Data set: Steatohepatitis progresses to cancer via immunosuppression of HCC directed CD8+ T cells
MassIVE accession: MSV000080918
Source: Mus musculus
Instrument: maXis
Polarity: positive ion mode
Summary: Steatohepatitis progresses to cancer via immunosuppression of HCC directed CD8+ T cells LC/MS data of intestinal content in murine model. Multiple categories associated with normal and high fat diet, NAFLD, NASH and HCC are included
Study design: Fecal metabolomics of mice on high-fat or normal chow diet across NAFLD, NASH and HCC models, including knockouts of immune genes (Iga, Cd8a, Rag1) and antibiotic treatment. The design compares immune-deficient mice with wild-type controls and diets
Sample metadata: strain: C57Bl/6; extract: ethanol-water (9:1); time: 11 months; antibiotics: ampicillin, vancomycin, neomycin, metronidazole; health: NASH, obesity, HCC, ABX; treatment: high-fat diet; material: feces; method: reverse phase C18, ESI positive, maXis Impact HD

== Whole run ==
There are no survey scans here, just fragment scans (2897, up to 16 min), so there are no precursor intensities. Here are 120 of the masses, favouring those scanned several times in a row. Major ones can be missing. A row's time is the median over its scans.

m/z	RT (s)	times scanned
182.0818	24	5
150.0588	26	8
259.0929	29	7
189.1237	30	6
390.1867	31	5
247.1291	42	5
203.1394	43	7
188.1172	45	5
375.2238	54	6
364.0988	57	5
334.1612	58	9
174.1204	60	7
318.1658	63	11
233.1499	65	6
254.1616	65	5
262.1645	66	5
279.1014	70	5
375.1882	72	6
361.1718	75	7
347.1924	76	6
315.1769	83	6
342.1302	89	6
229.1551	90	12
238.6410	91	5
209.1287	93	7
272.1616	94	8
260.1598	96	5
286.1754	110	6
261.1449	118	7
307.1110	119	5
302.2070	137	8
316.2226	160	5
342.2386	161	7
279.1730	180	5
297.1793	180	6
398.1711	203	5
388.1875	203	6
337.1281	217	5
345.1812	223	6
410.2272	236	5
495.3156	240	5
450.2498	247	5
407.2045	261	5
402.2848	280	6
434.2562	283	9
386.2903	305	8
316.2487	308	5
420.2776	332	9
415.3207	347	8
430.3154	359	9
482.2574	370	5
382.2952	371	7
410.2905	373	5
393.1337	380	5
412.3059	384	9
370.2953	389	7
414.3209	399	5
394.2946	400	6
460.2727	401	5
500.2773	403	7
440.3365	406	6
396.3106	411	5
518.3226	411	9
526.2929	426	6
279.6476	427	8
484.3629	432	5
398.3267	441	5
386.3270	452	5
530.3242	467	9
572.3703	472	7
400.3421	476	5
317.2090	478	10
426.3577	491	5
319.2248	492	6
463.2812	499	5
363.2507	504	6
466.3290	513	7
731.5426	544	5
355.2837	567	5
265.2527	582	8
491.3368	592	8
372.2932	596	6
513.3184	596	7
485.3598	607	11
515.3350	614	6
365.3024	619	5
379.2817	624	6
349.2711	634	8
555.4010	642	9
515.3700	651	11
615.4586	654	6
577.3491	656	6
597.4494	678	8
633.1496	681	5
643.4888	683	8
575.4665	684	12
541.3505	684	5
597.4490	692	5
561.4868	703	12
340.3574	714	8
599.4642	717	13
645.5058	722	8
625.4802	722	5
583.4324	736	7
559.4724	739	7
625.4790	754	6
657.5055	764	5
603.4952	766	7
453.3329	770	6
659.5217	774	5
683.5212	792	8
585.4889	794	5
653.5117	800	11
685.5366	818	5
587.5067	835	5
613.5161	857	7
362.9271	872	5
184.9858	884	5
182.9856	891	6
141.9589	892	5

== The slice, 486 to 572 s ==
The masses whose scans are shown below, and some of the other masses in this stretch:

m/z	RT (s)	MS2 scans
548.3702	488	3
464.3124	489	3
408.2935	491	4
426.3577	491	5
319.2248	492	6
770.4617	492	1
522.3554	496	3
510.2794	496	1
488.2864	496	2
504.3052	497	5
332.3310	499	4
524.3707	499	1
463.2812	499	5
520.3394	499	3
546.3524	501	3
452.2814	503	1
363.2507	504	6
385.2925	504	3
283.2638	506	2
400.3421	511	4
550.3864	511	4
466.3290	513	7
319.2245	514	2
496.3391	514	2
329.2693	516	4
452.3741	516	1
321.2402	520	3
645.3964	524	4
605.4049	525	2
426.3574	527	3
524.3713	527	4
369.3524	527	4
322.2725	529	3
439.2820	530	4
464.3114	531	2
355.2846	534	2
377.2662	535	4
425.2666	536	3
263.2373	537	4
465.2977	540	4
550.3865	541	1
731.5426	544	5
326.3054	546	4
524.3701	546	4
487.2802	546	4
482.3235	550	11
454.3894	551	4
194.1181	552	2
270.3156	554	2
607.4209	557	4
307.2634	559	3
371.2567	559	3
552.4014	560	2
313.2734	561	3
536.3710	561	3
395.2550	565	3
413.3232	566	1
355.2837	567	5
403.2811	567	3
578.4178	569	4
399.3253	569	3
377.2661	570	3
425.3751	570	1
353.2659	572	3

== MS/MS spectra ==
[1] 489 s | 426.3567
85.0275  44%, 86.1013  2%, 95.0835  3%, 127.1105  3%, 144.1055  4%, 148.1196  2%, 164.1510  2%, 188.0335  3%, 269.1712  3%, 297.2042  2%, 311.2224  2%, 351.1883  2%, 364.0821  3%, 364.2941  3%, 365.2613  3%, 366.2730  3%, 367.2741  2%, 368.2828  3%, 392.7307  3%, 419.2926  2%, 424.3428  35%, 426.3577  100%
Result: Composition C25H48NO4+; not identified further. (p = 0.96). Class: Fatty Acyls. This scan alone may not settle the call.
Peaks:
- m/z 426.3577 precursor
- m/z 311.2224 C18H31O4+ loss of C7H17N
- m/z 85.0275 C4H5O2+

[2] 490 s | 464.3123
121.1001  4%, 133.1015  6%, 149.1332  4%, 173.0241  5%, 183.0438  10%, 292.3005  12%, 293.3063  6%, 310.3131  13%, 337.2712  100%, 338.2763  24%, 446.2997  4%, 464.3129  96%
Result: Best ion formula, uncertain: C23H47NO6P+. This scan alone may not settle the call.

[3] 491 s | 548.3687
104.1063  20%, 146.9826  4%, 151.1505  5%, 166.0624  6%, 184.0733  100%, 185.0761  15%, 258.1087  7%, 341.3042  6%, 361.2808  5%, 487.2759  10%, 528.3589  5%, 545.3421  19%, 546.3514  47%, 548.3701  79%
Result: Tentatively the lipid LPC 20:2 (C28H54NO7P, [M+H]+). This scan alone may not settle the call. (p = 0.62).
Peaks:
- m/z 548.3701 precursor
- m/z 341.3042 C21H41O3+
- m/z 184.0733 C5H15NO4P+
- m/z 166.0624 C5H13NO3P+
- m/z 104.1063 C5H14NO+

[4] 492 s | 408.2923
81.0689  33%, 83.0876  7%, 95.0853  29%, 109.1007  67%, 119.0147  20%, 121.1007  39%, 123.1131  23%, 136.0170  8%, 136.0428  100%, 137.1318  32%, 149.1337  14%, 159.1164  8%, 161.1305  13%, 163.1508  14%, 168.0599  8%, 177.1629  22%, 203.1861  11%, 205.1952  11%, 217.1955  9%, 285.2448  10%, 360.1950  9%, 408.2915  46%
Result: Best ion formula, uncertain: C24H42NO2S+. This scan alone may not settle the call. (p = 0.72).
Chance of each structure for C24H41NO2S [M+H]+:
- COC(=O)C(CS)NCC=C(C)CCC=C(C)CCC=C(C)CCC=C(C)C, p=0.30
- COC(=O)C(N)CSCC=C(C)CCC=C(C)CCC=C(C)CCC=C(C)C, p=0.03
- other, p=0.67
Peaks:
- m/z 408.2915 precursor
- m/z 285.2448 C20H31N+•
- m/z 217.1955 C16H25+ loss of C8H17NO2S
- m/z 205.1952 C15H25+
- m/z 177.1629 C13H21+
- m/z 159.1164 C12H15+
- m/z 137.1318 C10H17+
- m/z 136.0428 C4H10NO2S+
- m/z 121.1007 C9H13+
- m/z 109.1007 C8H13+
- m/z 95.0853 C7H11+
- m/z 81.0689 C6H9+

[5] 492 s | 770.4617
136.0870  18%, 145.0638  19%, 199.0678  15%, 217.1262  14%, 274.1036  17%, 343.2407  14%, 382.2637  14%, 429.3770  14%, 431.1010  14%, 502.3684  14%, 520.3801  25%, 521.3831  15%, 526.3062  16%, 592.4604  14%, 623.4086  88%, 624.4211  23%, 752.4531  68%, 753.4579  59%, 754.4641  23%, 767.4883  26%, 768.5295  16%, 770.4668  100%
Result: Losses from the precursor: H2O to 752.4531. Small ions: 136.0870 C7H10N3+. Formula: undetermined. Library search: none.

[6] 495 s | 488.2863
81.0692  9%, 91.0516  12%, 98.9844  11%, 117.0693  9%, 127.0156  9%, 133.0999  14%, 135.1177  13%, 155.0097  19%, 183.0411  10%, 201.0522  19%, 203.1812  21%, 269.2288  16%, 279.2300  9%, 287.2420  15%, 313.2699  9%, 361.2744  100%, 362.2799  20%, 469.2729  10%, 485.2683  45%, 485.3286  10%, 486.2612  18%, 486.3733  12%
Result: Formula: undetermined. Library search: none.

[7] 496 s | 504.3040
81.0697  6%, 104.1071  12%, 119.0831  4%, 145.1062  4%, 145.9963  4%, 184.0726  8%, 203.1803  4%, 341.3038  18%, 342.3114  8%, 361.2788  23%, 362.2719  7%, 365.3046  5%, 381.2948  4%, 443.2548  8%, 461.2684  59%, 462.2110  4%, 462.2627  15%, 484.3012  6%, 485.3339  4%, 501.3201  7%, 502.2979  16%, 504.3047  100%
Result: Best ion formula, uncertain: C23H48NNaO7P+. This scan alone may not settle the call.

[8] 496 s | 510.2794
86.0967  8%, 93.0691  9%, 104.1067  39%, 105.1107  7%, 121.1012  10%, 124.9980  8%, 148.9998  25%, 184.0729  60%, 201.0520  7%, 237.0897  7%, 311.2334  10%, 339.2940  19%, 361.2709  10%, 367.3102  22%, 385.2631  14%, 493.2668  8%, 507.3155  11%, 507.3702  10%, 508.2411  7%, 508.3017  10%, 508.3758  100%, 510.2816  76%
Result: Small ions: 121.1012 C9H13+, 104.1067 C5H14NO+, 86.0967 C5H12N+. Commonly read as 104.1067 (choline), though other structures fit. Formula: undetermined. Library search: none.

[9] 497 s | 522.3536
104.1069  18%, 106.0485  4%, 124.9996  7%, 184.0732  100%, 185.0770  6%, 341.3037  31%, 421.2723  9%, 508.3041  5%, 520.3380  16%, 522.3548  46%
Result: lysophosphatidylcholine; LPC 18:1; C26H52NO7P; [M+H]+.
Peaks:
- m/z 522.3548 precursor
- m/z 421.2723 C21H42O6P+ loss of C5H11NO
- m/z 184.0732 C5H15NO4P+
- m/z 124.9996 C2H6O4P+
- m/z 104.1069 C5H14NO+

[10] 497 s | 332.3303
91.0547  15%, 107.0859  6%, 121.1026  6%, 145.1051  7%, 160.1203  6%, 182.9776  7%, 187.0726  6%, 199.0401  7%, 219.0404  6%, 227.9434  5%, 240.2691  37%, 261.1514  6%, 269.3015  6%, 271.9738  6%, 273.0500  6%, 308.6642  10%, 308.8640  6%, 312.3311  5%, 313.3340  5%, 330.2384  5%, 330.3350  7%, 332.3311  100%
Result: Best ion formula, uncertain: C23H42N+. This scan alone may not settle the call.

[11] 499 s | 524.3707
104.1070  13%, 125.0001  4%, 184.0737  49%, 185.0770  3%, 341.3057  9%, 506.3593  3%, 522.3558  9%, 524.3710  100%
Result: LPC 18:0, C26H54NO7P, [M+H]+; lysophosphatidylcholine by its class-specific fragments.
Peaks:
- m/z 524.3710 precursor
- m/z 506.3593 C26H53NO6P+ loss of H2O
- m/z 341.3057 C21H41O3+ loss of C5H14NO4P
- m/z 184.0737 C5H15NO4P+
- m/z 125.0001 C2H6O4P+
- m/z 104.1070 C5H14NO+

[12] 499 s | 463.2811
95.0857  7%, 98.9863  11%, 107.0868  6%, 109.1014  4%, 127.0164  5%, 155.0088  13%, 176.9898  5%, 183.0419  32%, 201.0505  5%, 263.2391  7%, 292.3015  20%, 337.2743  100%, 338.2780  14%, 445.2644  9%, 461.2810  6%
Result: Best ion formula, uncertain: C23H44O7P+. (p = 0.67).
Chance of each structure for C23H43O7P [M+H]+:
- CCCCCC=CCC=CCCCCCCCC(=O)OCC(O)COP(=O)(O)OCC, p=0.45
- other, p=0.55
Peaks:
- m/z 337.2743 C21H37O3+ loss of C2H7O4P
- m/z 183.0419 C5H12O5P+
- m/z 127.0164 C2H8O4P+
- m/z 109.1014 C8H13+
- m/z 95.0857 C7H11+

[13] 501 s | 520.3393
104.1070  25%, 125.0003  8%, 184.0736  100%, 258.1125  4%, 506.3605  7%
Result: [M+H]+ of LPC 18:2, C26H50NO7P (rule-based lipid annotation).
Peaks:
- m/z 258.1125 C15H16NO3+
- m/z 184.0736 C5H15NO4P+
- m/z 125.0003 C2H6O4P+
- m/z 104.1070 C5H14NO+

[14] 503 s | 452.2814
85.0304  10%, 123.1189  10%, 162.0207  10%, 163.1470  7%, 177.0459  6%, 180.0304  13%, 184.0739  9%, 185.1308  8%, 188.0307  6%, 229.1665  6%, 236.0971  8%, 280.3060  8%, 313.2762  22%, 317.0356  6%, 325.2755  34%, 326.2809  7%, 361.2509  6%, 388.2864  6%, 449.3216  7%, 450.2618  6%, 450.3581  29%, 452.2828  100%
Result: Best ion formula, uncertain: C25H42NO4S+. This scan alone may not settle the call.

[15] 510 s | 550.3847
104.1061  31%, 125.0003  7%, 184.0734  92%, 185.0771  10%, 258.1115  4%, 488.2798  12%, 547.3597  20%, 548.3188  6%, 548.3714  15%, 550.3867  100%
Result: [M+H]+ of LPC 20:1, C28H56NO7P. (p = 0.91).
Peaks:
- m/z 550.3867 precursor
- m/z 184.0734 C5H15NO4P+
- m/z 125.0003 C2H6O4P+
- m/z 104.1061 C5H14NO+

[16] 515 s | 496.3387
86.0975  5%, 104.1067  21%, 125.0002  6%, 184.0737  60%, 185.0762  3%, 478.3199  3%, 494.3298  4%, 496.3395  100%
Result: Lipid: LPC 16:0 (C24H50NO7P, [M+H]+).
Peaks:
- m/z 496.3395 precursor
- m/z 184.0737 C5H15NO4P+
- m/z 125.0002 C2H6O4P+
- m/z 104.1067 C5H14NO+

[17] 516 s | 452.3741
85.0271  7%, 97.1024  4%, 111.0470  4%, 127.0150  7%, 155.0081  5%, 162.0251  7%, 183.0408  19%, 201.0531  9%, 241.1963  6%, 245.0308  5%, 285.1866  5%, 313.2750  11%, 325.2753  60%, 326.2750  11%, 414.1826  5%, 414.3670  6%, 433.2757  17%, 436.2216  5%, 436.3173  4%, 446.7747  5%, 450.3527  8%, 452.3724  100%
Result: Best ion formula, uncertain: C27H50NO4+. This scan alone may not settle the call.

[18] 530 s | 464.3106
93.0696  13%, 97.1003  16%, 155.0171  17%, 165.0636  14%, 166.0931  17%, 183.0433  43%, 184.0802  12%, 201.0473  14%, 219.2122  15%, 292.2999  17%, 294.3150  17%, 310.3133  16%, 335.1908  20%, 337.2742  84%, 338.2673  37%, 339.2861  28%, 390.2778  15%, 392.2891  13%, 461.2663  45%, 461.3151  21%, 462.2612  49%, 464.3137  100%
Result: Small ions: 93.0696 C7H9+. Formula: undetermined. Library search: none.

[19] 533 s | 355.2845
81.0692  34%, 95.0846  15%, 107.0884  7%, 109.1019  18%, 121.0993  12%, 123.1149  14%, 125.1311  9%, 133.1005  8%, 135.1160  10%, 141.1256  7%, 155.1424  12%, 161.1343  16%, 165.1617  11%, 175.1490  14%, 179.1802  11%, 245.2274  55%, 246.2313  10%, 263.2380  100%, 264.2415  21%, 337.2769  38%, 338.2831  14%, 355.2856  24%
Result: Ion C21H39O4+, likely [M+H]+ of C21H38O4; structure open. (p = 0.95). Class: Fatty Acyls.
Peaks:
- m/z 355.2856 precursor
- m/z 263.2380 C18H31O+ loss of C3H8O3
- m/z 245.2274 C18H29+
- m/z 179.1802 C13H23+ loss of C8H16O4
- m/z 175.1490 C13H19+
- m/z 155.1424 C10H19O+
- m/z 135.1160 C10H15+
- m/z 133.1005 C10H13+
- m/z 109.1019 C8H13+
- m/z 95.0846 C7H11+
- m/z 81.0692 C6H9+

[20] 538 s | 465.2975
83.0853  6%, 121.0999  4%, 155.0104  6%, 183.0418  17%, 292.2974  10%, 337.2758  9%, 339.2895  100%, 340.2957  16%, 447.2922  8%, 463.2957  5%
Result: Ion C23H46O7P+, likely [M+H]+ of C23H45O7P; structure open. This scan alone may not settle the call. (p = 0.75).
Chance of each structure for C23H45O7P [M+H]+:
- CCCCCCCCC=CCCCCCCCC(=O)OCC(O)COP(=O)(O)OCC, p=0.27
- CCCCCCCCC=CCCCCCCCC(=O)OCC(O)COP(=O)(OC)OC, p=0.21
- other, p=0.52
Peaks:
- m/z 339.2895 C21H39O3+ loss of C2H7O4P
- m/z 183.0418 C5H12O5P+
- m/z 155.0104 C3H8O5P+
- m/z 83.0853 C6H11+

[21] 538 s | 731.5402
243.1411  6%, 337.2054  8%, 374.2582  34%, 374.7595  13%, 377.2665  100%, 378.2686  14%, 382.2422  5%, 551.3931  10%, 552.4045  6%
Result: Composition C42H76NaO8+; not identified further. (p = 0.99).
Peaks:
- m/z 377.2665 C21H38NaO4+

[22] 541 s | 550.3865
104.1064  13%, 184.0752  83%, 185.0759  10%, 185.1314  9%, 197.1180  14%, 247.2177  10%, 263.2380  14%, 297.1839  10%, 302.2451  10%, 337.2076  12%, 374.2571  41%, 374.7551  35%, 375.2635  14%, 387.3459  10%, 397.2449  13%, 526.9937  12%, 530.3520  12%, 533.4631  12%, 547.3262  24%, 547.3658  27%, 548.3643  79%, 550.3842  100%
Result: Tentatively the lipid LPC 20:1 or its isomer PC O-20:1 (C28H56NO7P, [M+H]+).

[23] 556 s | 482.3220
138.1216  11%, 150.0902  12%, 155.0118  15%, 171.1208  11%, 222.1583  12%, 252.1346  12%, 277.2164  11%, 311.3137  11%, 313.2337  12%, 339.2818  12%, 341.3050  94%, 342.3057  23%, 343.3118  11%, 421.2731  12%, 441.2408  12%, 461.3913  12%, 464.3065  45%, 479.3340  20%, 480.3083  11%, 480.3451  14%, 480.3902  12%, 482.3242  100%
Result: Formula: undetermined. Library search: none.

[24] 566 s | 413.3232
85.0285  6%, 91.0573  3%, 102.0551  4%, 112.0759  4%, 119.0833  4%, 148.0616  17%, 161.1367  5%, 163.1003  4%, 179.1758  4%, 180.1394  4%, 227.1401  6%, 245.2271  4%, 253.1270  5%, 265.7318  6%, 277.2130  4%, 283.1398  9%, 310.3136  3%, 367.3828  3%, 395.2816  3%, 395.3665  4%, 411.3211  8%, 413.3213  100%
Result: Small ions: 148.0616 C6H6N5+, 112.0759 C6H10NO+, 102.0551 C4H8NO2+, 85.0285 C4H5O2+. Formula: undetermined. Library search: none.

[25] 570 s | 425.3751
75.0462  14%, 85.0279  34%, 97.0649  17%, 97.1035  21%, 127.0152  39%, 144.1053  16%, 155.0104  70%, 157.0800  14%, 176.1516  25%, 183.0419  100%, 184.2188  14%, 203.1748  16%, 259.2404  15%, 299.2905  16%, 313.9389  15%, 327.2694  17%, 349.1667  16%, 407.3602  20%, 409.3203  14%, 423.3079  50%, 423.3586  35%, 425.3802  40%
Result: Small ions: 97.0649 C6H9O+. Formula: undetermined. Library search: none.

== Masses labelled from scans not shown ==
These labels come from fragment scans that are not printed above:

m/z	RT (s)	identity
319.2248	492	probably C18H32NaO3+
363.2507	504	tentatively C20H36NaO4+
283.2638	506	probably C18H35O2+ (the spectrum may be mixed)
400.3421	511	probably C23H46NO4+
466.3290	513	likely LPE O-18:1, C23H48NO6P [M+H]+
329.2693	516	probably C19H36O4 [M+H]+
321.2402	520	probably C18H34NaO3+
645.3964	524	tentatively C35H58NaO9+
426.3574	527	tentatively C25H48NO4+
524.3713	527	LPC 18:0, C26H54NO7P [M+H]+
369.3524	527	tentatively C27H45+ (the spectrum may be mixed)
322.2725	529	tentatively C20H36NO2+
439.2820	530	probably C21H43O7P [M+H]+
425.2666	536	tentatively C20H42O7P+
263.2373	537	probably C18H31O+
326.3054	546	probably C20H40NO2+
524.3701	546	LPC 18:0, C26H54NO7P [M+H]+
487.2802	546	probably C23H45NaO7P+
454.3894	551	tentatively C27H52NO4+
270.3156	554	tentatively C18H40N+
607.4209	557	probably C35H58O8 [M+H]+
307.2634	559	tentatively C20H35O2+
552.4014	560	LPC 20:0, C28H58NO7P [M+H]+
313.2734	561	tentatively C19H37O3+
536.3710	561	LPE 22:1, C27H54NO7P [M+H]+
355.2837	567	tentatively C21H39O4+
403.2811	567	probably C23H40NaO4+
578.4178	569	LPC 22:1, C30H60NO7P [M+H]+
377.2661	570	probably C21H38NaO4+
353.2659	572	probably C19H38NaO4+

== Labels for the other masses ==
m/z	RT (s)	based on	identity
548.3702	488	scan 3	tentatively LPC 20:2, C28H54NO7P [M+H]+
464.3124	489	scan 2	tentatively C23H47NO6P+
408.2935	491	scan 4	tentatively C24H42NO2S+
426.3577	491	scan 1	probably C25H48NO4+
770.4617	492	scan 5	unassigned
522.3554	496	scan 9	LPC 18:1, C26H52NO7P [M+H]+
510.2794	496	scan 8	unassigned
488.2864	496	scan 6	unassigned
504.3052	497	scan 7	tentatively C23H48NNaO7P+
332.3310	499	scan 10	tentatively C23H42N+
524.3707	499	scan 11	LPC 18:0, C26H54NO7P [M+H]+
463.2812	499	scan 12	tentatively C23H44O7P+
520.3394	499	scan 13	LPC 18:2, C26H50NO7P [M+H]+
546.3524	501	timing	probably [M+Na]+ of the molecule that gives 524.3707 (LPC 18:0)
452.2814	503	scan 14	tentatively C25H42NO4S+
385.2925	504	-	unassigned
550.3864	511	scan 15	LPC 20:1, C28H56NO7P [M+H]+
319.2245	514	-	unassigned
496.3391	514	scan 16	LPC 16:0, C24H50NO7P [M+H]+
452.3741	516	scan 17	tentatively C27H50NO4+
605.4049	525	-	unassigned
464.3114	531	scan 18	unassigned
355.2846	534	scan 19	probably C21H38O4 [M+H]+
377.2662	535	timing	probably [M+Na]+ of the molecule that gives 355.2846 (C21H38O4)
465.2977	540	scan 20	probably C23H45O7P [M+H]+
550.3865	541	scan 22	tentatively LPC 20:1 or its isomer PC O-20:1, C28H56NO7P [M+H]+
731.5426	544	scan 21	C42H76NaO8+
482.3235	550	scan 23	unassigned
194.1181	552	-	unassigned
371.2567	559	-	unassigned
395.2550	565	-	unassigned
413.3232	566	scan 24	unassigned
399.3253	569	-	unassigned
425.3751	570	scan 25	unassigned

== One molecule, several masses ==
- At 499 s, 2 masses probably come from one molecule, LPC 18:0 (C26H54NO7P): 524.3707 [M+H]+ and 546.3524 [M+Na]+.
- At 534 s, 2 masses probably come from one molecule, C21H38O4: 355.2846 [M+H]+ and 377.2662 [M+Na]+.